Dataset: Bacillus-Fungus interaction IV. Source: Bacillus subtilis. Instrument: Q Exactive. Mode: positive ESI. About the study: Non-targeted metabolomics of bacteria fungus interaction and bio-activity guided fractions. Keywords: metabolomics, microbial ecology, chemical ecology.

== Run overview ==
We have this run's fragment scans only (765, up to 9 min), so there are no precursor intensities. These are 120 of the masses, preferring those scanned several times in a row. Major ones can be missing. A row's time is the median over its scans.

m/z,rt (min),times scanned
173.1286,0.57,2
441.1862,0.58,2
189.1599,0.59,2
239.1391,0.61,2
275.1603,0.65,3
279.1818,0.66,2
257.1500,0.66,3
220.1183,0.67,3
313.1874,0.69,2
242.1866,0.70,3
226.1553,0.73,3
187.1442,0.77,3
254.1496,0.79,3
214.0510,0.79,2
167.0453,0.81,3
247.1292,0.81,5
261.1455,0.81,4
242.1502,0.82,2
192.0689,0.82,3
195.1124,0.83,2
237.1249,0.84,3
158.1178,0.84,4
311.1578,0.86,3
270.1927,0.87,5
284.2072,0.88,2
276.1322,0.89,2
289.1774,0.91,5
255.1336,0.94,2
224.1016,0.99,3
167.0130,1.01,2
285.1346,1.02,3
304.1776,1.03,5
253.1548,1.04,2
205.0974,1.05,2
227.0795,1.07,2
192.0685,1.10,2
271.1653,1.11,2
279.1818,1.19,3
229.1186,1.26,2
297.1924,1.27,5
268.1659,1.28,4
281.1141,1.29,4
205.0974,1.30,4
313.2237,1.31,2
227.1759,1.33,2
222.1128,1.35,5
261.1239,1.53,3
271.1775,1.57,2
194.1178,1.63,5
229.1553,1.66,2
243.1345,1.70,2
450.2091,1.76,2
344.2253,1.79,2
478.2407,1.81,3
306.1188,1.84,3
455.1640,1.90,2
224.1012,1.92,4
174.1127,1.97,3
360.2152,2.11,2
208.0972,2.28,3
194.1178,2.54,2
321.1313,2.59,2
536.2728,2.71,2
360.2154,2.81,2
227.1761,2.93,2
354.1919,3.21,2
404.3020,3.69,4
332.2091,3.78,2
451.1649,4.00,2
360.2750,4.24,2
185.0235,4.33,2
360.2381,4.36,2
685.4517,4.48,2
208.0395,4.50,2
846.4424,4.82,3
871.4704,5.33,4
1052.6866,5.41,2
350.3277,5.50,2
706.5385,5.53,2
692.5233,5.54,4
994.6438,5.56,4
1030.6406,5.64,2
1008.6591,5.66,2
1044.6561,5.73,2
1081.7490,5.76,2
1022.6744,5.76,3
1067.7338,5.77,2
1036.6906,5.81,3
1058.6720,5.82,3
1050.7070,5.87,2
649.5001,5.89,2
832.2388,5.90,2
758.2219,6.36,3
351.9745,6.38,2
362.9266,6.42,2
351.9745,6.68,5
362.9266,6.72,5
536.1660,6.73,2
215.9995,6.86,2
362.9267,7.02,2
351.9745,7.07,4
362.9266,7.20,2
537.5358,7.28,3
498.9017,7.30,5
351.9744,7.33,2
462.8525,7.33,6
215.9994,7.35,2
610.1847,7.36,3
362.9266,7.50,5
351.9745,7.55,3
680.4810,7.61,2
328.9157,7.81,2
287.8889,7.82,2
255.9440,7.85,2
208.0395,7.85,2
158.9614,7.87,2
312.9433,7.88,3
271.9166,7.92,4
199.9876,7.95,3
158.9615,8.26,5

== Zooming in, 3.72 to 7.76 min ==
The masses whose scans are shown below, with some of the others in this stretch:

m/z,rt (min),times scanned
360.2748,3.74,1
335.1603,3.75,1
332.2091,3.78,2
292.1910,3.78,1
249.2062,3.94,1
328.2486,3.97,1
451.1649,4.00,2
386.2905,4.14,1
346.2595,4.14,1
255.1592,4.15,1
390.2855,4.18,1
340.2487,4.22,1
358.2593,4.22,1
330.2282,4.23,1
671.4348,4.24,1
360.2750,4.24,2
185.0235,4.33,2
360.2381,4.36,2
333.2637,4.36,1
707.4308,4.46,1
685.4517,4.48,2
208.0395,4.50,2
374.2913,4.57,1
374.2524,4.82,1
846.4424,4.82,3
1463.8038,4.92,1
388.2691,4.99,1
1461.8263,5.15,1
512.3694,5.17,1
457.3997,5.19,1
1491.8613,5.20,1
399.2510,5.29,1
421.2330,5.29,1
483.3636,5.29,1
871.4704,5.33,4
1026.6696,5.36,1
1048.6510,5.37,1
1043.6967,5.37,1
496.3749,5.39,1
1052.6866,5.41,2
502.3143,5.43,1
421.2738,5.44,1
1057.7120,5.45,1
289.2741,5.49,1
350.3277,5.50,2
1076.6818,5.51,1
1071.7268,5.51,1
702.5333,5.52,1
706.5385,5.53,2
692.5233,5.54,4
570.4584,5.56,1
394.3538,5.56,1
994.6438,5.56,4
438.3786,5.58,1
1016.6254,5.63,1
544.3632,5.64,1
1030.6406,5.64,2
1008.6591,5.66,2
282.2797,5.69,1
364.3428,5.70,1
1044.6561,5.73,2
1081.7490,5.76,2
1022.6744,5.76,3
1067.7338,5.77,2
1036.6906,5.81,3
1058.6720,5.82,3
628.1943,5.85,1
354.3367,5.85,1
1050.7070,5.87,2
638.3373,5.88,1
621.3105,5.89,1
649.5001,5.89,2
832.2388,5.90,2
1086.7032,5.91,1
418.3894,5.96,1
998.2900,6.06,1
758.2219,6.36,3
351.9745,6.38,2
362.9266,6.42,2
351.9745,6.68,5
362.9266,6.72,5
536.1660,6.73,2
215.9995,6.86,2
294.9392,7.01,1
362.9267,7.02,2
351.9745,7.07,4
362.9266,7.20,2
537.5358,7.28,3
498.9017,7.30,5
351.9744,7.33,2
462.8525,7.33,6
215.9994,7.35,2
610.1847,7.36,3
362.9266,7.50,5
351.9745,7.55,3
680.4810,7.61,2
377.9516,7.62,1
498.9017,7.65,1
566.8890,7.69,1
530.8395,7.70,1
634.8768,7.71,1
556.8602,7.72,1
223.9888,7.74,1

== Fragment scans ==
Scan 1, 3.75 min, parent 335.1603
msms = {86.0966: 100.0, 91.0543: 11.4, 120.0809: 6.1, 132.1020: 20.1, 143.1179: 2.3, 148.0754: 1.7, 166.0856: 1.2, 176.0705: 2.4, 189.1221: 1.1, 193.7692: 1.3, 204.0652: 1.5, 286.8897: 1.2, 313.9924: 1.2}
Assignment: Best ion formula, uncertain: C17H23N2O5+. Estimated probability 0.74.
Assigned peaks:
m/z 86.0966 C5H12N+
m/z 91.0543 C7H7+
m/z 120.0809 C8H10N+
m/z 132.1020 C6H14NO2+

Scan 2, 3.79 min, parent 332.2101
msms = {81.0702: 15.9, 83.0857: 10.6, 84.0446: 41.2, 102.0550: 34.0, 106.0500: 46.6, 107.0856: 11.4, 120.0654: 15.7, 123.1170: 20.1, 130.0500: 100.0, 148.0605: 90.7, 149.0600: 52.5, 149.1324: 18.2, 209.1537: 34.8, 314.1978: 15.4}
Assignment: C16H30NO6+; most likely C16H29NO6 as [M+H]+. No structure assigned. Estimated probability 0.99.
Structure candidates for C16H29NO6 [M+H]+, most likely first:
3-hydroxyundecanoyl glutamic acid, CCCCCCCCC(O)CC(=O)NC(CCC(=O)O)C(=O)O (in silico), p=0.12
not listed, p=0.88
Assigned peaks:
m/z 81.0702 C6H9+
m/z 83.0857 C6H11+
m/z 84.0446 C4H6NO+
m/z 102.0550 C4H8NO2+
m/z 106.0500 C3H8NO3+
m/z 107.0856 C8H11+
m/z 120.0654 C4H10NO3+
m/z 123.1170 C9H15+
m/z 130.0500 C5H8NO3+
m/z 148.0605 C5H10NO4+
m/z 149.0600 C9H9O2+
m/z 149.1324 C11H17+
m/z 209.1537 C13H21O2+
m/z 314.1978 C16H28NO5+ (loss of H2O)

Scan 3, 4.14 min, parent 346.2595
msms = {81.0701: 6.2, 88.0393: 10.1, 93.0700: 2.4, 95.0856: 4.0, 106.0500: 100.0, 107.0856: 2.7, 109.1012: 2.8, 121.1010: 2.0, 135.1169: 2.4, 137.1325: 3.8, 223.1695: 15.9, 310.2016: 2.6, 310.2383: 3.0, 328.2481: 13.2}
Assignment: C18H36NO5+; most likely C18H35NO5 as [M+H]+. No structure assigned. Estimated probability 0.98.
Assigned peaks:
m/z 81.0701 C6H9+
m/z 88.0393 C3H6NO2+
m/z 106.0500 C3H8NO3+
m/z 328.2481 C18H34NO4+ (loss of H2O)

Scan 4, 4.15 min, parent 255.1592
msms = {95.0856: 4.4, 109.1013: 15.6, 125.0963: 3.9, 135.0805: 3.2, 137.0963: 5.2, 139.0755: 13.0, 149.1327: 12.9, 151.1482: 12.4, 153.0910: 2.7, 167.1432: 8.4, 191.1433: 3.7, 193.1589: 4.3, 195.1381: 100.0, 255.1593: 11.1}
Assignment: Ion formula C14H23O4+; adduct and structure open. Estimated probability 0.99.
Assigned peaks:
m/z 95.0856 C7H11+
m/z 109.1013 C8H13+
m/z 137.0963 C9H13O+
m/z 139.0755 C8H11O2+
m/z 149.1327 C11H17+
m/z 151.1482 C11H19+
m/z 167.1432 C11H19O+ (loss of C3H4O3)
m/z 193.1589 C13H21O+ (loss of CH2O3)
m/z 195.1381 C12H19O2+ (loss of C2H4O2)
m/z 255.1593 precursor

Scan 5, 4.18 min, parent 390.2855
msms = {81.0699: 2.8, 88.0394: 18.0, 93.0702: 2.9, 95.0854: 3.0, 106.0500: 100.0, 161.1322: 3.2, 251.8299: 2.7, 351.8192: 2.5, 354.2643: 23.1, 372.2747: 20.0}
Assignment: C20H40NO6+; most likely C20H39NO6 as [M+H]+. No structure assigned. Estimated probability 0.98.
Assigned peaks:
m/z 88.0394 C3H6NO2+
m/z 106.0500 C3H8NO3+
m/z 354.2643 C20H36NO4+ (loss of 2 H2O)
m/z 372.2747 C20H38NO5+ (loss of H2O)

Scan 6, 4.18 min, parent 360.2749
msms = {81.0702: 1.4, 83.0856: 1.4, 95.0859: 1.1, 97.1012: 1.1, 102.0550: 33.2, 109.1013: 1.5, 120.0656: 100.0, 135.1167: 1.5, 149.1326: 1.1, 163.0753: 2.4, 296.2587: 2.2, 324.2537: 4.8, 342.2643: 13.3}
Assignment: C19H38NO5+; most likely C19H37NO5 as [M+H]+. No structure assigned. Estimated probability 0.99. Class: Carboxylic acids and derivatives.
Structure candidates for C19H37NO5 [M+H]+, most likely first:
CC(O)C(NC(=O)CCCCCCCCCCCCCCO)C(=O)O (in silico), p=0.09
CCCCCCCCCCCCC(O)CC(=O)NC(C(=O)O)C(C)O (in silico), p=0.05
4-hydroxy-2-(3-hydroxypentadecanoylamino)butanoic acid, CCCCCCCCCCCCC(O)CC(=O)NC(CCO)C(=O)O (in silico), p=0.03
not listed, p=0.83
Assigned peaks:
m/z 102.0550 C4H8NO2+
m/z 120.0656 C4H10NO3+
m/z 324.2537 C19H34NO3+ (loss of 2 H2O)
m/z 342.2643 C19H36NO4+ (loss of H2O)

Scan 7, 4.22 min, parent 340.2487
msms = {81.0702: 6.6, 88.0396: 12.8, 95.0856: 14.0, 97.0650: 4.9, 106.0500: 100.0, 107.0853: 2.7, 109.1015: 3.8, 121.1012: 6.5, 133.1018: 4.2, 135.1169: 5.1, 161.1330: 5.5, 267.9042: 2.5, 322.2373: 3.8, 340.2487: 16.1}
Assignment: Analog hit: FA 18:2 amide of serine | [M+H]+ | delta -28.0313 | -C2H4. 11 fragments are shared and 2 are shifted. Ion C19H34NO4+, neutral C19H33NO4. Probably C2H4 fewer (chain two carbons shorter); the site is not known. Treat the relationship as a lead only.
Assigned peaks:
m/z 81.0702 C6H9+
m/z 88.0396 C3H6NO2+
m/z 95.0856 C7H11+
m/z 97.0650 C6H9O+
m/z 106.0500 C3H8NO3+
m/z 107.0853 C8H11+
m/z 109.1015 C8H13+
m/z 121.1012 C9H13+
m/z 133.1018 C10H13+
m/z 135.1169 C10H15+
m/z 161.1330 C12H17+
m/z 322.2373 C19H32NO3+ (loss of H2O)
m/z 340.2487 precursor

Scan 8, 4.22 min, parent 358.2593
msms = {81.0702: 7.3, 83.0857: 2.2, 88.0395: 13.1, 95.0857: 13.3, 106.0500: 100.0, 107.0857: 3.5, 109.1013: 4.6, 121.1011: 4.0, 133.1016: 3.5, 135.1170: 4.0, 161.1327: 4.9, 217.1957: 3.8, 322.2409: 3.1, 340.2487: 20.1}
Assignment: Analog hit: FA 13:1 amide of serine | [M+H]+ | delta +58.0419 | +C3H6O. (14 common, 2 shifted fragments) Likely C19H35NO5, observed as [M+H]+. The link is tentative.
Assigned peaks:
m/z 81.0702 C6H9+
m/z 83.0857 C6H11+
m/z 88.0395 C3H6NO2+
m/z 95.0857 C7H11+
m/z 106.0500 C3H8NO3+
m/z 107.0857 C8H11+
m/z 109.1013 C8H13+
m/z 121.1011 C9H13+
m/z 135.1170 C10H15+
m/z 340.2487 C19H34NO4+ (loss of H2O)

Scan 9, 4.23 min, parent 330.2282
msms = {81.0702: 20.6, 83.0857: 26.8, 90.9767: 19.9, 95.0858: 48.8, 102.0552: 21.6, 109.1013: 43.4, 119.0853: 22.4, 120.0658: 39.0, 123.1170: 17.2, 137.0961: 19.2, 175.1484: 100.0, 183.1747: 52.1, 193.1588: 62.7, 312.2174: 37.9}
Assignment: C17H32NO5+; most likely C17H31NO5 as [M+H]+. No structure assigned. Estimated probability 0.76.
Assigned peaks:
m/z 81.0702 C6H9+
m/z 83.0857 C6H11+
m/z 95.0858 C7H11+
m/z 102.0552 C4H8NO2+
m/z 109.1013 C8H13+
m/z 119.0853 C9H11+
m/z 120.0658 C4H10NO3+
m/z 123.1170 C9H15+
m/z 137.0961 C9H13O+
m/z 175.1484 C13H19+
m/z 183.1747 C12H23O+
m/z 193.1588 C13H21O+
m/z 312.2174 C17H30NO4+ (loss of H2O)

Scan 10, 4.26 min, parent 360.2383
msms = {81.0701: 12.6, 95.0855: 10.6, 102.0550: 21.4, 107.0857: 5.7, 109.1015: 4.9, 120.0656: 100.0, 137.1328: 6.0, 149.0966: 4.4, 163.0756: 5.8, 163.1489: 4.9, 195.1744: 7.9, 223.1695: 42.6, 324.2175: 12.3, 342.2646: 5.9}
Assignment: C18H34NO6+; most likely C18H33NO6 as [M+H]+. No structure assigned. Estimated probability 0.99. Class: Carboxylic acids and derivatives.
Structure candidates for C18H33NO6 [M+H]+, most likely first:
CC(O)C(NC(=O)CCCCCCCCCCCCC(=O)O)C(=O)O (in silico), p=0.12
not listed, p=0.88
Assigned peaks:
m/z 81.0701 C6H9+
m/z 95.0855 C7H11+
m/z 102.0550 C4H8NO2+
m/z 107.0857 C8H11+
m/z 109.1015 C8H13+
m/z 120.0656 C4H10NO3+
m/z 137.1328 C10H17+
m/z 149.0966 C10H13O+
m/z 163.0756 C10H11O2+
m/z 163.1489 C12H19+
m/z 195.1744 C13H23O+
m/z 223.1695 C14H23O2+
m/z 324.2175 C18H30NO4+ (loss of 2 H2O)

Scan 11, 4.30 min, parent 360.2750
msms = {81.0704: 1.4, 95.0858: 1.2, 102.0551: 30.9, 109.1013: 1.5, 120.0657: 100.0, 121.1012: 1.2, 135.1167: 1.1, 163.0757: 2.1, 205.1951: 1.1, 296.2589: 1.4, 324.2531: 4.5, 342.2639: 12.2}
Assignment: C19H38NO5+; most likely C19H37NO5 as [M+H]+. No structure assigned. Estimated probability 0.99.
Structure candidates for C19H37NO5 [M+H]+, most likely first:
CC(O)C(NC(=O)CCCCCCCCCCCCCCO)C(=O)O (in silico), p=0.09
CCCCCCCCCCCCC(O)CC(=O)NC(C(=O)O)C(C)O (in silico), p=0.05
4-hydroxy-2-(3-hydroxypentadecanoylamino)butanoic acid, CCCCCCCCCCCCC(O)CC(=O)NC(CCO)C(=O)O (in silico), p=0.03
not listed, p=0.83
Assigned peaks:
m/z 102.0551 C4H8NO2+
m/z 120.0657 C4H10NO3+
m/z 324.2531 C19H34NO3+ (loss of 2 H2O)
m/z 342.2639 C19H36NO4+ (loss of H2O)

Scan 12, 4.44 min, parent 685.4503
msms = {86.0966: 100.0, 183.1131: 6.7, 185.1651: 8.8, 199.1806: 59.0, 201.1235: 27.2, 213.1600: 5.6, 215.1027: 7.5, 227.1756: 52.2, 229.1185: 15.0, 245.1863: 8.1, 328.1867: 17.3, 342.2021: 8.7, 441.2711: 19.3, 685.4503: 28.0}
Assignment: C33H61N6O9+; most likely C33H60N6O9 as [M+H]+. No structure assigned. Estimated probability 1.00. Class: Carboxylic acids and derivatives.
Assigned peaks:
m/z 86.0966 C5H12N+
m/z 183.1131 C9H15N2O2+
m/z 185.1651 C10H21N2O+
m/z 199.1806 C11H23N2O+
m/z 201.1235 C9H17N2O3+
m/z 213.1600 C11H21N2O2+
m/z 227.1756 C12H23N2O2+
m/z 245.1863 C12H25N2O3+
m/z 328.1867 C15H26N3O5+
m/z 342.2021 C16H28N3O5+
m/z 441.2711 C21H37N4O6+
m/z 685.4503 precursor

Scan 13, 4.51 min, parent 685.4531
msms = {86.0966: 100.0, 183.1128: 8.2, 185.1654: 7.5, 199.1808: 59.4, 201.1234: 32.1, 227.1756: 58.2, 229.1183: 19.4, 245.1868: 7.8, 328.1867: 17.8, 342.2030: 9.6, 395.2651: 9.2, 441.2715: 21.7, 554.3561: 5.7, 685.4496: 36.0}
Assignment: C33H61N6O9+; most likely C33H60N6O9 as [M+H]+. No structure assigned. Estimated probability 1.00.
Assigned peaks:
m/z 86.0966 C5H12N+
m/z 183.1128 C9H15N2O2+
m/z 185.1654 C10H21N2O+
m/z 199.1808 C11H23N2O+
m/z 201.1234 C9H17N2O3+
m/z 227.1756 C12H23N2O2+
m/z 245.1868 C12H25N2O3+
m/z 328.1867 C15H26N3O5+
m/z 342.2030 C16H28N3O5+
m/z 441.2715 C21H37N4O6+
m/z 685.4496 precursor

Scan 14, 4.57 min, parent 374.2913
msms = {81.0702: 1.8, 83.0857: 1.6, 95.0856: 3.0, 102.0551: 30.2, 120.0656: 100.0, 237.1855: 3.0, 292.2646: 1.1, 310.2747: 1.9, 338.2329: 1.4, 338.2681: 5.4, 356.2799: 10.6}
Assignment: C20H40NO5+; most likely C20H39NO5 as [M+H]+. No structure assigned. Estimated probability 0.99. Class: Carboxylic acids and derivatives.
Assigned peaks:
m/z 102.0551 C4H8NO2+
m/z 120.0656 C4H10NO3+
m/z 338.2681 C20H36NO3+ (loss of 2 H2O)
m/z 356.2799 C20H38NO4+ (loss of H2O)

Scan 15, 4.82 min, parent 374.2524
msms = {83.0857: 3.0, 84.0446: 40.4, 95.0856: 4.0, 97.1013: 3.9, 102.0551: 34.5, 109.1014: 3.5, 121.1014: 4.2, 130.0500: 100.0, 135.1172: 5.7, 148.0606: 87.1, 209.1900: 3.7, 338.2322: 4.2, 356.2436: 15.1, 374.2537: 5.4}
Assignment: C19H36NO6+; most likely C19H35NO6 as [M+H]+. No structure assigned. Estimated probability 1.00. Class: Carboxylic acids and derivatives.
Structure candidates for C19H35NO6 [M+H]+, most likely first:
3-hydroxytetradecanoyl glutamic acid, CCCCCCCCCCCC(O)CC(=O)NC(CCC(=O)O)C(=O)O (in silico), p=0.12
not listed, p=0.88
Assigned peaks:
m/z 84.0446 C4H6NO+
m/z 95.0856 C7H11+
m/z 102.0551 C4H8NO2+
m/z 121.1014 C9H13+
m/z 130.0500 C5H8NO3+
m/z 135.1172 C10H15+
m/z 148.0606 C5H10NO4+
m/z 338.2322 C19H32NO4+ (loss of 2 H2O)
m/z 356.2436 C19H34NO5+ (loss of H2O)
m/z 374.2537 precursor

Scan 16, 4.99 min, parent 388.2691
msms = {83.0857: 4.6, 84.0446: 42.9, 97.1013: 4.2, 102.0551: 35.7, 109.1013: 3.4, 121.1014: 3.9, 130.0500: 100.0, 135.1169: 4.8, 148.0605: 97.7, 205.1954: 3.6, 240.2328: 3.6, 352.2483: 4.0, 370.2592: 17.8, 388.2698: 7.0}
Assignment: C20H38NO6+; most likely C20H37NO6 as [M+H]+. No structure assigned. Estimated probability 0.99. Class: Carboxylic acids and derivatives.
Assigned peaks:
m/z 83.0857 C6H11+
m/z 84.0446 C4H6NO+
m/z 97.1013 C7H13+
m/z 102.0551 C4H8NO2+
m/z 130.0500 C5H8NO3+
m/z 135.1169 C10H15+
m/z 148.0605 C5H10NO4+
m/z 370.2592 C20H36NO5+ (loss of H2O)
m/z 388.2698 precursor

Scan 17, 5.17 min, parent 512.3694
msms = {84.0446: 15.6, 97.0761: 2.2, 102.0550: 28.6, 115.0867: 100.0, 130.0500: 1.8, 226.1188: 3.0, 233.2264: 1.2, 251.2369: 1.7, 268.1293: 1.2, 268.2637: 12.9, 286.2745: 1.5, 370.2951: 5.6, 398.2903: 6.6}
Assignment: C27H50N3O6+; most likely C27H49N3O6 as [M+H]+. No structure assigned. Estimated probability 0.92. Class: Carboxylic acids and derivatives.
Structure candidates for C27H49N3O6 [M+H]+, most likely first:
CCCCCCCCCCCCCCC(O)CC(=O)NC(CCC(=O)O)C(=O)N1CCCC1C(N)=O (in silico), p=0.06
CCCCCCCCCCCCCCC(O)CC(=O)NC(CCC(=O)O)C(=O)NC1CCCNC1=O (in silico), p=0.04
not listed, p=0.90
Assigned peaks:
m/z 84.0446 C4H6NO+
m/z 102.0550 C4H8NO2+
m/z 115.0867 C5H11N2O+
m/z 268.2637 C17H34NO+
m/z 370.2951 C21H40NO4+
m/z 398.2903 C22H40NO5+

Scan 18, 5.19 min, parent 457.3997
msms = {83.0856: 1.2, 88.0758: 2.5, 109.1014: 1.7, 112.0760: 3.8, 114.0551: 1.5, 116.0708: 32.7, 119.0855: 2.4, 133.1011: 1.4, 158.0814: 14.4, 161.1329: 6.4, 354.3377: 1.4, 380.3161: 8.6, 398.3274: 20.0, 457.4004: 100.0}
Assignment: Ion formula C26H53N2O4+; adduct and structure open. Estimated probability 0.99.
Assigned peaks:
m/z 88.0758 C4H10NO+
m/z 109.1014 C8H13+
m/z 112.0760 C6H10NO+
m/z 114.0551 C5H8NO2+
m/z 116.0708 C5H10NO2+
m/z 119.0855 C9H11+
m/z 133.1011 C10H13+
m/z 158.0814 C7H12NO3+
m/z 161.1329 C12H17+
m/z 354.3377 C22H44NO2+
m/z 380.3161 C23H42NO3+
m/z 398.3274 C23H44NO4+ (loss of C3H9N)
m/z 457.4004 precursor

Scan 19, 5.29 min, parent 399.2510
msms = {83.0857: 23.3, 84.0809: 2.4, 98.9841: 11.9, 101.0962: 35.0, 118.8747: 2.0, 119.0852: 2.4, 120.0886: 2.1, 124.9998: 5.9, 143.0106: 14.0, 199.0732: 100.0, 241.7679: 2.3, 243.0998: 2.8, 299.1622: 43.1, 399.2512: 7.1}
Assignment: Tri(butoxyethyl)phosphate, C18H39O7P, [M+H]+, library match (level 2). SMILES CCCCOCCOP(=O)(OCCOCCCC)OCCOCCCC. Class: Organic acids and derivatives / Organic phosphoric acids and derivatives.
Assigned peaks:
m/z 83.0857 C6H11+
m/z 98.9841 H4O4P+
m/z 101.0962 C6H13O+ (piece *CCOCCCC)
m/z 124.9998 C2H6O4P+
m/z 143.0106 C2H8O5P+
m/z 199.0732 C6H16O5P+
m/z 243.0998 C8H20O6P+
m/z 299.1622 C12H28O6P+ (piece *OP(=O)(OCCOCCCC)OCCOCCCC)
m/z 399.2512 precursor

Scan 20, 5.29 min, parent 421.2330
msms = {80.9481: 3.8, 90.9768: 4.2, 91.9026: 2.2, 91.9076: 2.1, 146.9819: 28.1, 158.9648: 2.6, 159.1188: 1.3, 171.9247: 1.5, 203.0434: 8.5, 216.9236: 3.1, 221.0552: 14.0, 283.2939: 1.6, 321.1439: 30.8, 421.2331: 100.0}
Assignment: Comes out with scan 19, and the two masses fit one molecule, C18H39O7P, as [M+H]+ there and [M+Na]+ here. The ion is then C18H39NaO7P+.
Structure candidates for C18H39O7P [M+Na]+, most likely first:
Tri(butoxyethyl)phosphate, CCCCOCCOP(=O)(OCCOCCCC)OCCOCCCC, p=0.17
not listed, p=0.83
Assigned peaks:
m/z 146.9819 C2H5NaO4P+
m/z 203.0434 C6H13NaO4P+
m/z 221.0552 C6H15NaO5P+
m/z 321.1439 C12H27NaO6P+
m/z 421.2331 precursor

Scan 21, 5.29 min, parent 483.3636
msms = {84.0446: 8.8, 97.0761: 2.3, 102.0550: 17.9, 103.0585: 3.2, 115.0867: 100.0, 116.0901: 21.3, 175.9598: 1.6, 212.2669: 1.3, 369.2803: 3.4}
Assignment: C26H48N3O5+; most likely C26H47N3O5 as [M+H]+. No structure assigned. The selected precursor is its M+1 isotope peak. Estimated probability 0.71.

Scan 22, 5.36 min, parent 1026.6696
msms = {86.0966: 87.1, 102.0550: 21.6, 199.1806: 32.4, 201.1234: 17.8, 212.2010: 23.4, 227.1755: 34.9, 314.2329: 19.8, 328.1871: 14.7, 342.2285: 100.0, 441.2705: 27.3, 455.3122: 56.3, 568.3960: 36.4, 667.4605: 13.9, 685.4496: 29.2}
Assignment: Level 3: related to the [M+H]+ ion of Surfactin A, CC(C)CCCCCCCC1CC(=O)NC(CCC(=O)O)C(=O)NC(CC(C)C)C(=O)NC(CC(C)C)C(=O)NC(C(C)C)C(=O)NC(CC(=O)O)C(=O)NC(CC(C)C)C(=O)NC(CC(C)C)C(=O)O1, with +H2O (+18.0106 Da). (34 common, 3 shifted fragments) That gives C51H92N7O14+. Reads as water added: a hydrated form, or a less dehydrated ion of the same compound. The scaffold is a hypothesis.
Assigned peaks:
m/z 86.0966 C5H12N+
m/z 102.0550 C4H8NO2+
m/z 199.1806 C11H23N2O+
m/z 201.1234 C9H17N2O3+
m/z 212.2010 C13H26NO+
m/z 227.1755 C12H23N2O2+

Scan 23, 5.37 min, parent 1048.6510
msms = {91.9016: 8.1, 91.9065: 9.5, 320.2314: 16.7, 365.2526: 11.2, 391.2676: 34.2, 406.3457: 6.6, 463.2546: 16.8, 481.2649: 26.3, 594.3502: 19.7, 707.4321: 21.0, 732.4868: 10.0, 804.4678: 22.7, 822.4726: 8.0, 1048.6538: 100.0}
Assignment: [M+Na]+ of C51H91N7O14; a weak lead is CC(C)CCCCCCCC(O)CC(=O)NC(CCC(=O)O)C(=O)NC(CC(C)C)C(=O)NC(CC(C)C)C(=O)NC(C(=O)NC(CC(=O)O)C(=O)NC(CC(C)C)C(=O)NC(CC(C)C)C(=O)O)C(C)C or something close to it. Estimated probability 0.52.

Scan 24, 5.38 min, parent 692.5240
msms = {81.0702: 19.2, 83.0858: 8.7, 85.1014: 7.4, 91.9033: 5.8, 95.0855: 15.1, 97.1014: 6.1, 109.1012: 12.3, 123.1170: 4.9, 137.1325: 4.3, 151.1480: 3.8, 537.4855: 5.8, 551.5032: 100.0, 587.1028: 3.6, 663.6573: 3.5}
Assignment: Level 3: PE 32:0 | C37H74NO8P | [M+H]+. Only the total of carbons and double bonds is known.
Assigned peaks:
m/z 81.0702 C6H9+
m/z 83.0858 C6H11+
m/z 85.1014 C6H13+
m/z 95.0855 C7H11+
m/z 97.1014 C7H13+
m/z 109.1012 C8H13+
m/z 123.1170 C9H15+
m/z 137.1325 C10H17+
m/z 537.4855 C34H65O4+
m/z 551.5032 C35H67O4+

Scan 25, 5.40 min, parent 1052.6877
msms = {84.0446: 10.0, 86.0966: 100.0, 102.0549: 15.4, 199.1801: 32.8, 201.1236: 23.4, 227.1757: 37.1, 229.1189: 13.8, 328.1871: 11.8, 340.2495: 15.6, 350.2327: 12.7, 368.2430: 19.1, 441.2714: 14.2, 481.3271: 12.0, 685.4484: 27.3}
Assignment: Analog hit: Surfactin B | CC(C)CCCCCCCCC1CC(=O)NC(CCC(=O)O)C(=O)NC(CC(C)C)C(=O)NC(CC(C)C)C(=O)NC(C(C)C)C(=O)NC(CC(=O)O)C(=O)NC(CC(C)C)C(=O)NC(CC(C)C)C(=O)O1 | [M+H]+ | delta +30.0106 | +CH2O. 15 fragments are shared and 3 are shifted. Ion C53H94N7O14+, neutral C53H93N7O14. The link is tentative.
Assigned peaks:
m/z 84.0446 C4H6NO+
m/z 86.0966 C5H12N+
m/z 102.0549 C4H8NO2+
m/z 199.1801 C11H23N2O+
m/z 201.1236 C9H17N2O3+
m/z 227.1757 C12H23N2O2+

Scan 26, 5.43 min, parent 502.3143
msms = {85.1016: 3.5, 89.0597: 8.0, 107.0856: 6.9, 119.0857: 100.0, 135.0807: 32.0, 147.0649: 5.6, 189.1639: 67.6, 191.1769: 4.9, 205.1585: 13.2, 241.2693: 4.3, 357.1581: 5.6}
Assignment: Formula candidates: C29H44NO6+ 0.11. Fragments with one fitting formula: 119.0857 C9H11+, 107.0856 C8H11+, 89.0597 C4H9O2+.

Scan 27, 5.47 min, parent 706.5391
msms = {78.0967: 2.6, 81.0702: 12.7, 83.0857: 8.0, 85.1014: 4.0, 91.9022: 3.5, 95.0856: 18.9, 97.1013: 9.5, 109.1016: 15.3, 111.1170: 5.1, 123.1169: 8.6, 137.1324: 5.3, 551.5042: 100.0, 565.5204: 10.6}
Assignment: Ion formula C38H77NO8P+; adduct and structure open. Estimated probability 1.00. Class: Glycerophospholipids.
Assigned peaks:
m/z 81.0702 C6H9+
m/z 83.0857 C6H11+
m/z 85.1014 C6H13+
m/z 95.0856 C7H11+
m/z 97.1013 C7H13+
m/z 109.1016 C8H13+
m/z 111.1170 C8H15+
m/z 123.1169 C9H15+
m/z 137.1324 C10H17+
m/z 551.5042 C35H67O4+
m/z 565.5204 C36H69O4+

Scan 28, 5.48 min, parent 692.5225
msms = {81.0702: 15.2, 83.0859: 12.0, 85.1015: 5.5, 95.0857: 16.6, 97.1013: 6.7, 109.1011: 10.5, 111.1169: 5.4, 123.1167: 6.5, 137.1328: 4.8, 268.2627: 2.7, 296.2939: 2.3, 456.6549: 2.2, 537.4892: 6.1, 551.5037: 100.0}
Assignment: phosphatidylethanolamine; PE 32:0; C37H74NO8P; [M+H]+.
Assigned peaks:
m/z 81.0702 C6H9+
m/z 83.0859 C6H11+
m/z 85.1015 C6H13+
m/z 95.0857 C7H11+
m/z 97.1013 C7H13+
m/z 109.1011 C8H13+
m/z 111.1169 C8H15+
m/z 123.1167 C9H15+
m/z 137.1328 C10H17+
m/z 537.4892 C34H65O4+
m/z 551.5037 C35H67O4+

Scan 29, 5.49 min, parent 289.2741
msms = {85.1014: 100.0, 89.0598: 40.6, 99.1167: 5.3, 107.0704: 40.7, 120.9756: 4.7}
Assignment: C17H37O3+; most likely C17H36O3 as [M+H]+. No structure assigned. Estimated probability 0.99. Class: Organooxygen compounds.
Assigned peaks:
m/z 85.1014 C6H13+
m/z 99.1167 C7H15+
m/z 107.0704 C4H11O3+

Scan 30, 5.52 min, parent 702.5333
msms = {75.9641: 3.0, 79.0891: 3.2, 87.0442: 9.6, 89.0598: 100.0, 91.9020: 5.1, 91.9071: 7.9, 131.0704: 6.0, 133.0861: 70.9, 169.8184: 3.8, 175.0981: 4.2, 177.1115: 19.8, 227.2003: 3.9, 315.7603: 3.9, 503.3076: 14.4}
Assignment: Best ion formula, uncertain: C35H76NO12+. Estimated probability 0.58.
Structure candidates for C35H72O12 [M+NH4]+, most likely first:
CCCCCCCCCCCCCOCCOCCOCCOCCOCCOCCOCCOCCOCCOCCOCCO, p=0.41
not listed, p=0.59
Assigned peaks:
m/z 87.0442 C4H7O2+
m/z 89.0598 C4H9O2+
m/z 131.0704 C6H11O3+
m/z 133.0861 C6H13O3+
m/z 177.1115 C8H17O4+
m/z 503.3076 C22H47O12+

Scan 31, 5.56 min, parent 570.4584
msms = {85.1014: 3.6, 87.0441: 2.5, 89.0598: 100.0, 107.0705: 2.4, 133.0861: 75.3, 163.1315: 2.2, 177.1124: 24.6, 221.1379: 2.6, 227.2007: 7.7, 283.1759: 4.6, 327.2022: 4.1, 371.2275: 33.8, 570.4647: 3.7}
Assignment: C29H64NO9+; most likely C29H60O9 as [M+NH4]+. No structure assigned. Estimated probability 0.96. Class: Organooxygen compounds.
Structure candidates for C29H60O9 [M+NH4]+, most likely first:
CCCCCCCCCCCC(C)OCCOCCOCCOCCOCCOCCOCCOCCO, p=0.26
CCCCCCCCCCCCCOCCOCCOCCOCCOCCOCCOCCOCCO, p=0.14
CCCCCCCCCCC(CC)OCCOCCOCCOCCOCCOCCOCCOCCO (in silico), p=0.04
CCCCCCC(CCCCCC)OCCOCCOCCOCCOCCOCCOCCOCCO (in silico), p=0.03
not listed, p=0.53
Assigned peaks:
m/z 89.0598 C4H9O2+
m/z 133.0861 C6H13O3+
m/z 177.1124 C8H17O4+
m/z 227.2007 C14H27O2+
m/z 283.1759 C12H27O7+
m/z 327.2022 C14H31O8+
m/z 371.2275 C16H35O9+
m/z 570.4647 precursor

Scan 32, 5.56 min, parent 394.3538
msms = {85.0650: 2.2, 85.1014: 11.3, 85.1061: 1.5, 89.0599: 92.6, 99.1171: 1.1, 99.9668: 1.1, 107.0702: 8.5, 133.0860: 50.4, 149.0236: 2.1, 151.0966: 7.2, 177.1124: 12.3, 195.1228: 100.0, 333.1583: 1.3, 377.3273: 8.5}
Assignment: C21H48NO5+; most likely C21H44O5 as [M+NH4]+. No structure assigned. Estimated probability 0.98. Class: Organooxygen compounds.
Structure candidates for C21H44O5 [M+NH4]+, most likely first:
2-[2-[2-(2-tridecoxyethoxy)ethoxy]ethoxy]ethanol, CCCCCCCCCCCCCOCCOCCOCCOCCO, p=0.13
2-[2-[2-(2-tridecan-7-yloxyethoxy)ethoxy]ethoxy]ethanol, CCCCCCC(CCCCCC)OCCOCCOCCOCCO, p=0.06
CCCCCCCCCCCC(C)OCCOCCOCCOCCO (in silico), p=0.04
not listed, p=0.77
Assigned peaks:
m/z 85.1014 C6H13+
m/z 107.0702 C4H11O3+
m/z 151.0966 C6H15O4+
m/z 195.1228 C8H19O5+
m/z 377.3273 C21H45O5+ (loss of NH3)

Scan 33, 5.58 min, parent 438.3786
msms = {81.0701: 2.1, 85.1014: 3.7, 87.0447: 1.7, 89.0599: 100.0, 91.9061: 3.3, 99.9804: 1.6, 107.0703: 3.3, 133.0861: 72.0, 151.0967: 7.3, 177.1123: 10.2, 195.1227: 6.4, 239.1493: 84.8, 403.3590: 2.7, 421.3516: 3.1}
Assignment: C23H52NO6+; most likely C23H48O6 as [M+NH4]+. No structure assigned. Estimated probability 0.94.
Structure candidates for C23H48O6 [M+NH4]+, most likely first:
2-[2-[2-[2-(2-tridecoxyethoxy)ethoxy]ethoxy]ethoxy]ethanol, CCCCCCCCCCCCCOCCOCCOCCOCCOCCO, p=0.22
CCCCCCCCCCCC(C)OCCOCCOCCOCCOCCO (in silico), p=0.05
not listed, p=0.73
Assigned peaks:
m/z 151.0967 C6H15O4+
m/z 195.1227 C8H19O5+
m/z 239.1493 C10H23O6+

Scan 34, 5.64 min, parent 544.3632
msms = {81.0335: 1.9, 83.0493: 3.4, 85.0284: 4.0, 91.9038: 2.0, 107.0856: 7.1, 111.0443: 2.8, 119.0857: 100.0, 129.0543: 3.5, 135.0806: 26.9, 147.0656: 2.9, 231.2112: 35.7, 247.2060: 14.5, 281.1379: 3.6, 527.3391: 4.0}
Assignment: C32H50NO6+; most likely C32H46O6 as [M+NH4]+. No structure assigned. Estimated probability 0.90.
Assigned peaks:
m/z 107.0856 C8H11+
m/z 119.0857 C9H11+
m/z 135.0806 C9H11O+
m/z 231.2112 C17H27+
m/z 247.2060 C17H27O+

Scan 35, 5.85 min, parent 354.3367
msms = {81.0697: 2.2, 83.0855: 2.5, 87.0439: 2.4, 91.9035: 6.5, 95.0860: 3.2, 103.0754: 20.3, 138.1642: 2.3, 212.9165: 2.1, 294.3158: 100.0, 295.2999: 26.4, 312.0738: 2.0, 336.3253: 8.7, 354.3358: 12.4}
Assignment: C22H44NO2+; most likely C22H43NO2 as [M+H]+. No structure assigned. Estimated probability 0.82.
Assigned peaks:
m/z 103.0754 C5H11O2+
m/z 294.3158 C20H40N+ (loss of C2H4O2)
m/z 295.2999 C20H39O+ (loss of C2H5NO)
m/z 336.3253 C22H42NO+ (loss of H2O)
m/z 354.3358 precursor

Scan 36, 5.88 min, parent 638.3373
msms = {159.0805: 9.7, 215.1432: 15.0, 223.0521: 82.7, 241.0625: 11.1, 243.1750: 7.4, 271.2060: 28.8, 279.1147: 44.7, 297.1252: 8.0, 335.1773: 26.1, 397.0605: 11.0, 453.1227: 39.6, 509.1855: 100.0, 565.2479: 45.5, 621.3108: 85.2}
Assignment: [M+NH4]+ of C33H50O7P2; best candidate, uncertain: CC(C)(C)c1ccc(OP2OCC3(CO2)COP(=O)(Oc2ccc(C(C)(C)C)cc2C(C)(C)C)OC3)c(C(C)(C)C)c1. Estimated probability 0.54.
Structure candidates for C33H50O7P2 [M+NH4]+, most likely first:
CC(C)(C)c1ccc(OP2OCC3(CO2)COP(=O)(Oc2ccc(C(C)(C)C)cc2C(C)(C)C)OC3)c(C(C)(C)C)c1, p=0.54
not listed, p=0.46
Assigned peaks:
m/z 159.0805 C11H11O+
m/z 215.1432 C15H19O+
m/z 223.0521 C11H12O3P+
m/z 241.0625 C11H14O4P+
m/z 243.1750 C17H23O+
m/z 271.2060 C19H27O+
m/z 279.1147 C15H20O3P+
m/z 297.1252 C15H22O4P+
m/z 397.0605 C17H19O7P2+
m/z 453.1227 C21H27O7P2+
m/z 509.1855 C25H35O7P2+
m/z 565.2479 C29H43O7P2+ (loss of C4H11N)
m/z 621.3108 C33H51O7P2+ (loss of NH3)

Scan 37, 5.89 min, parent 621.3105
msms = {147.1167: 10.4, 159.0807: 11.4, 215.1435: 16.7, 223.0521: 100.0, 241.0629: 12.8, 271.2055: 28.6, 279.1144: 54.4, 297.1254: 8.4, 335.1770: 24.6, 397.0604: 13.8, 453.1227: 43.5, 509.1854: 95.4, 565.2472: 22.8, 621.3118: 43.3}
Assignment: Elutes with scan 36, and the two masses fit one molecule, C33H50O7P2, as [M+NH4]+ there and [M+H]+ here. So this ion is probably C33H51O7P2+.
Assigned peaks:
m/z 147.1167 C11H15+
m/z 159.0807 C11H11O+
m/z 215.1435 C15H19O+
m/z 223.0521 C11H12O3P+
m/z 241.0629 C11H14O4P+
m/z 271.2055 C19H27O+
m/z 297.1254 C15H22O4P+
m/z 397.0604 C17H19O7P2+
m/z 453.1227 C21H27O7P2+
m/z 509.1854 C25H35O7P2+
m/z 565.2472 C29H43O7P2+ (loss of C4H8)
m/z 621.3118 precursor

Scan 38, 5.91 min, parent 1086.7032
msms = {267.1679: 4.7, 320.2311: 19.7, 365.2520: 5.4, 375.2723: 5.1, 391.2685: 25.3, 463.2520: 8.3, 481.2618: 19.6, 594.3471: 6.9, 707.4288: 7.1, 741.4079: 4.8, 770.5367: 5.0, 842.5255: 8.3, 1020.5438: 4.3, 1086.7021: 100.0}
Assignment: C55H97N7NaO13+; most likely C55H97N7O13 as [M+Na]+. No structure assigned. Estimated probability 0.94.
Structure candidates for C55H97N7O13 [M+Na]+, most likely first:
CC(C)CCCCCCCCCCCC1CC(=O)NC(CCC(=O)O)C(=O)NC(CC(C)C)C(=O)NC(CC(C)C)C(=O)NC(C(C)C)C(=O)NC(CC(=O)O)C(=O)NC(CC(C)C)C(=O)NC(CC(C)C)C(=O)O1 (in silico), p=0.13
CCC(C)C1NC(=O)C(CC(C)C)NC(=O)C(CC(=O)O)NC(=O)C(C(C)C)NC(=O)C(CC(C)C)NC(=O)C(CC(C)C)NC(=O)C(CCC(=O)O)NC(=O)CC(CCCCCCCCCCCC(C)C)OC1=O (in silico), p=0.08
not listed, p=0.79

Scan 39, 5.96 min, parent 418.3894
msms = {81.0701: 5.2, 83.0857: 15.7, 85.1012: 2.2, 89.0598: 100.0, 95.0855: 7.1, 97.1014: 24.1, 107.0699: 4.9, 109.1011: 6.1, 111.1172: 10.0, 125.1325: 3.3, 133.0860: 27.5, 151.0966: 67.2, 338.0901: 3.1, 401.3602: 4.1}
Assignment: C24H52NO4+; most likely C24H48O4 as [M+NH4]+. No structure assigned. Estimated probability 0.98. Class: Organooxygen compounds.
Structure candidates for C24H48O4 [M+NH4]+, most likely first:
2-[2-[2-[(Z)-octadec-9-enoxy]ethoxy]ethoxy]ethanol, CCCCCCCCC=CCCCCCCCCOCCOCCOCCO, p=0.44
not listed, p=0.56
Assigned peaks:
m/z 81.0701 C6H9+
m/z 83.0857 C6H11+
m/z 95.0855 C7H11+
m/z 97.1014 C7H13+
m/z 107.0699 C4H11O3+
m/z 109.1011 C8H13+
m/z 111.1172 C8H15+
m/z 151.0966 C6H15O4+
m/z 401.3602 C24H49O4+ (loss of NH3)

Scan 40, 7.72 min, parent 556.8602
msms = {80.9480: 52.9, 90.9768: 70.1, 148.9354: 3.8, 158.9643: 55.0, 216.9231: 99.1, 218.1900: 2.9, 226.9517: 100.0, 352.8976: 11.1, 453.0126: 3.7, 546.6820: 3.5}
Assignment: Likely inorganic or metal-containing ion. Estimated probability 0.80.

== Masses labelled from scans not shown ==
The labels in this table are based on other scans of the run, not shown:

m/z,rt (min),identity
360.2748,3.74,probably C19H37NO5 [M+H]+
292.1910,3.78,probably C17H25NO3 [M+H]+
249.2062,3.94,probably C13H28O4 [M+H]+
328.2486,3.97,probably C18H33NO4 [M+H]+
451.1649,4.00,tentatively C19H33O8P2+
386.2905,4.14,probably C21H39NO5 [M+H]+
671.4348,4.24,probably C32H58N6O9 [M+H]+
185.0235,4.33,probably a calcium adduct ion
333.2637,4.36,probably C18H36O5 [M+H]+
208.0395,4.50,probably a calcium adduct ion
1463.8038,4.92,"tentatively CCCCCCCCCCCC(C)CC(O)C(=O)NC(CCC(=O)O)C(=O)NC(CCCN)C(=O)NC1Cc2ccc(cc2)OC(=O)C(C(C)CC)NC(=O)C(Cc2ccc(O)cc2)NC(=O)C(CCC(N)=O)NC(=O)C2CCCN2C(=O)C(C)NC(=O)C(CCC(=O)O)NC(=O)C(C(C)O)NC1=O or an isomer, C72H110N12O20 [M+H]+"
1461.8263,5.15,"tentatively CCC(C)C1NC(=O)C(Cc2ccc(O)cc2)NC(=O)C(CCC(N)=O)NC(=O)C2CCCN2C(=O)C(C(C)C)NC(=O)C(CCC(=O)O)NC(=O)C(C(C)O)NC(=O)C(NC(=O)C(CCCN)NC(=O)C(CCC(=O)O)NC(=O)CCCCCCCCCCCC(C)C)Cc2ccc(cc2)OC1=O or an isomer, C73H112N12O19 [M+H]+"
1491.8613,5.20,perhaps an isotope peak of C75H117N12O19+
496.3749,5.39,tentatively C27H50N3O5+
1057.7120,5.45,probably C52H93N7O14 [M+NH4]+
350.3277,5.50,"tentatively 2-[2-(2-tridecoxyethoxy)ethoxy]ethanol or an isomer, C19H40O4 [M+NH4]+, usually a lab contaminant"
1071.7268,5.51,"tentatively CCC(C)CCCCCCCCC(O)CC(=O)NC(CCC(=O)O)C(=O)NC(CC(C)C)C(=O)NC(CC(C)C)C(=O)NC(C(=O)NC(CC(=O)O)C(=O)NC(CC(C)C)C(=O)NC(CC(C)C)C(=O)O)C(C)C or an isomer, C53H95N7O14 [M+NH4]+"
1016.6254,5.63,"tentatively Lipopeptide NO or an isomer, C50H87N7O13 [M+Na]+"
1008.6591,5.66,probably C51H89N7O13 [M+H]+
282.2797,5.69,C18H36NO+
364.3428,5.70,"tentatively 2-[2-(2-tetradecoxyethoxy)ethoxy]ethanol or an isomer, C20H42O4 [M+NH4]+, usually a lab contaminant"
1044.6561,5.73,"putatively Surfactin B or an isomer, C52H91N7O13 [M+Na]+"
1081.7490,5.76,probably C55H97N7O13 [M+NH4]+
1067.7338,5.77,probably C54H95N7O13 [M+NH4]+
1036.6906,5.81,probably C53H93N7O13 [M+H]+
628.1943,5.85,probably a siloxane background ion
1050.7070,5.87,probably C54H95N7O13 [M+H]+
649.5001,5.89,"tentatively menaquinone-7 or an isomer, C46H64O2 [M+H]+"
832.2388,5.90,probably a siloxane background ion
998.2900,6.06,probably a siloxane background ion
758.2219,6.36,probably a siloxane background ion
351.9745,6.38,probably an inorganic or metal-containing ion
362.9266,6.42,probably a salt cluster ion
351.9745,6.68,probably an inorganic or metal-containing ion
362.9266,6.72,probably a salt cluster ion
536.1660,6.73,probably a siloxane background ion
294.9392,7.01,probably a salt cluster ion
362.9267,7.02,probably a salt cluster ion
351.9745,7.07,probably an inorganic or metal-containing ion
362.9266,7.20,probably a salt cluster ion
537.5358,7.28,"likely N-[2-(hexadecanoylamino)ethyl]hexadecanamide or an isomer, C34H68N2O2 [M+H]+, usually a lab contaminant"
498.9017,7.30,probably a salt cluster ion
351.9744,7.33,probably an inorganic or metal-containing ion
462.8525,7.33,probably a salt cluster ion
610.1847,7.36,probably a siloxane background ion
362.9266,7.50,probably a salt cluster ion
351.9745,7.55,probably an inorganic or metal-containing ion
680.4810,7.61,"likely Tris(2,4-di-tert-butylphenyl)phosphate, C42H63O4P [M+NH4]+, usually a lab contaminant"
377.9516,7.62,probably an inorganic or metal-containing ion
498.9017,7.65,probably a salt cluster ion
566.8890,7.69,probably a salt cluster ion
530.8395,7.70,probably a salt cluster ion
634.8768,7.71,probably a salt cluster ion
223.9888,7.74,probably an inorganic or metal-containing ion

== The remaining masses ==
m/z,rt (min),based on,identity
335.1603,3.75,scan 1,tentatively C17H23N2O5+
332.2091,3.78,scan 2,probably C16H29NO6 [M+H]+
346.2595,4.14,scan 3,probably C18H35NO5 [M+H]+
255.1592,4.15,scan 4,C14H23O4+
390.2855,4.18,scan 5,probably C20H39NO6 [M+H]+
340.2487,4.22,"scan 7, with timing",probably [M+H-H2O]+ of the molecule that gives 358.2593 (C19H35NO5)
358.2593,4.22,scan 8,probably C19H35NO5 [M+H]+
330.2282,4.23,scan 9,probably C17H31NO5 [M+H]+
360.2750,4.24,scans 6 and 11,probably C19H37NO5 [M+H]+
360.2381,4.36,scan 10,probably C18H33NO6 [M+H]+
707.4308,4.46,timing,probably [M+Na]+ of the molecule that gives 685.4517 (C33H60N6O9)
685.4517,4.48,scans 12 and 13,probably C33H60N6O9 [M+H]+
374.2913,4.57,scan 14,probably C20H39NO5 [M+H]+
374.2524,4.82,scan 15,probably C19H35NO6 [M+H]+
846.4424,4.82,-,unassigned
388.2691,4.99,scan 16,probably C20H37NO6 [M+H]+
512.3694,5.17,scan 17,probably C27H49N3O6 [M+H]+
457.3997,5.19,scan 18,C26H53N2O4+
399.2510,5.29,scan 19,"putatively Tri(butoxyethyl)phosphate, C18H39O7P [M+H]+, usually a lab contaminant"
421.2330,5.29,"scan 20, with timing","probably [M+Na]+ of the molecule that gives 399.2510 (putatively Tri(butoxyethyl)phosphate), usually a lab contaminant"
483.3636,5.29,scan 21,perhaps an isotope peak of C26H48N3O5+
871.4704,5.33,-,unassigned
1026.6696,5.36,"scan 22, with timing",probably [M+H]+ of the molecule that gives 1048.6510 (C51H91N7O14)
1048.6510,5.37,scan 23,"tentatively CC(C)CCCCCCCC(O)CC(=O)NC(CCC(=O)O)C(=O)NC(CC(C)C)C(=O)NC(CC(C)C)C(=O)NC(C(=O)NC(CC(=O)O)C(=O)NC(CC(C)C)C(=O)NC(CC(C)C)C(=O)O)C(C)C or an isomer, C51H91N7O14 [M+Na]+"
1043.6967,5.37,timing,probably [M+NH4]+ of the molecule that gives 1048.6510 (C51H91N7O14)
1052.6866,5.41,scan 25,probably C53H93N7O14 [M+H]+
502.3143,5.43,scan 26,unassigned
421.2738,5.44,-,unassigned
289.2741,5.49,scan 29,probably C17H36O3 [M+H]+
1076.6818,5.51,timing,probably [M+Na]+ of the molecule that gives 1071.7268 (C53H95N7O14)
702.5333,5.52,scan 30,tentatively C35H76NO12+
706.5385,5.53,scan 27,C38H77NO8P+
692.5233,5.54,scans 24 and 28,"PE 32:0, C37H74NO8P [M+H]+"
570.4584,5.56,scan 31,"probably C29H60O9 [M+NH4]+, in a PEG-type series, so probably a contaminant"
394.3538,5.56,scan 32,"probably C21H44O5 [M+NH4]+, in a PEG-type series, so probably a contaminant"
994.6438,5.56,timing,probably [M+H]+ of the molecule that gives 1016.6254 (tentatively Lipopeptide NO or an isomer)
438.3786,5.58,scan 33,"probably C23H48O6 [M+NH4]+, in a PEG-type series, so probably a contaminant"
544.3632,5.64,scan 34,probably C32H46O6 [M+NH4]+
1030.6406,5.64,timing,probably [M+Na]+ of the molecule that gives 1008.6591 (C51H89N7O13)
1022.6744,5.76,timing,probably [M+H]+ of the molecule that gives 1044.6561 (putatively Surfactin B or an isomer)
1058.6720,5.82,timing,probably [M+Na]+ of the molecule that gives 1036.6906 (C53H93N7O13)
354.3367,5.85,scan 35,probably C22H43NO2 [M+H]+
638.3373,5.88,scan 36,"tentatively CC(C)(C)c1ccc(OP2OCC3(CO2)COP(=O)(Oc2ccc(C(C)(C)C)cc2C(C)(C)C)OC3)c(C(C)(C)C)c1, C33H50O7P2 [M+NH4]+, usually a lab contaminant"
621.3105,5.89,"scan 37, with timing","probably [M+H]+ of the molecule that gives 638.3373 (C33H50O7P2), usually a lab contaminant"
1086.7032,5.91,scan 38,probably C55H97N7O13 [M+Na]+
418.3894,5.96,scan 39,probably C24H48O4 [M+NH4]+
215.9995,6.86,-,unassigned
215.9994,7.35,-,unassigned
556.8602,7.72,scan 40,probably an inorganic or metal-containing ion

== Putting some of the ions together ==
- At 4.22 min, 2 masses probably come from one molecule, C19H35NO5: 358.2593 [M+H]+ and 340.2487 [M+H-H2O]+.
- At 4.48 min, 2 masses probably come from one molecule, C33H60N6O9: 685.4517 [M+H]+ and 707.4308 [M+Na]+.
- At 5.29 min, 2 masses probably come from one molecule, putatively Tri(butoxyethyl)phosphate (C18H39O7P), usually a lab contaminant: 399.2510 [M+H]+ and 421.2330 [M+Na]+.
- At 5.37 min, 3 masses probably come from one molecule, tentatively CC(C)CCCCCCCC(O)CC(=O)NC(CCC(=O)O)C(=O)NC(CC(C)C)C(=O)NC(CC(C)C)C(=O)NC(C(=O)NC(CC(=O)O)C(=O)NC(CC(C)C)C(=O)NC(CC(C)C)C(=O)O)C(C)C or an isomer (C51H91N7O14): 1048.6510 [M+Na]+, 1026.6696 [M+H]+ and 1043.6967 [M+NH4]+.
- At 5.51 min, 2 masses probably come from one molecule, tentatively CCC(C)CCCCCCCCC(O)CC(=O)NC(CCC(=O)O)C(=O)NC(CC(C)C)C(=O)NC(CC(C)C)C(=O)NC(C(=O)NC(CC(=O)O)C(=O)NC(CC(C)C)C(=O)NC(CC(C)C)C(=O)O)C(C)C or an isomer (C53H95N7O14): 1071.7268 [M+NH4]+ and 1076.6818 [M+Na]+.
- At 5.63 min, 2 masses probably come from one molecule, tentatively Lipopeptide NO or an isomer (C50H87N7O13): 1016.6254 [M+Na]+ and 994.6438 [M+H]+.
- At 5.66 min, 2 masses probably come from one molecule, C51H89N7O13: 1008.6591 [M+H]+ and 1030.6406 [M+Na]+.
- At 5.73 min, 2 masses probably come from one molecule, putatively Surfactin B or an isomer (C52H91N7O13): 1044.6561 [M+Na]+ and 1022.6744 [M+H]+.
- At 5.81 min, 2 masses probably come from one molecule, C53H93N7O13: 1036.6906 [M+H]+ and 1058.6720 [M+Na]+.
- At 5.88 min, 2 masses probably come from one molecule, tentatively CC(C)(C)c1ccc(OP2OCC3(CO2)COP(=O)(Oc2ccc(C(C)(C)C)cc2C(C)(C)C)OC3)c(C(C)(C)C)c1 (C33H50O7P2), usually a lab contaminant: 638.3373 [M+NH4]+ and 621.3105 [M+H]+.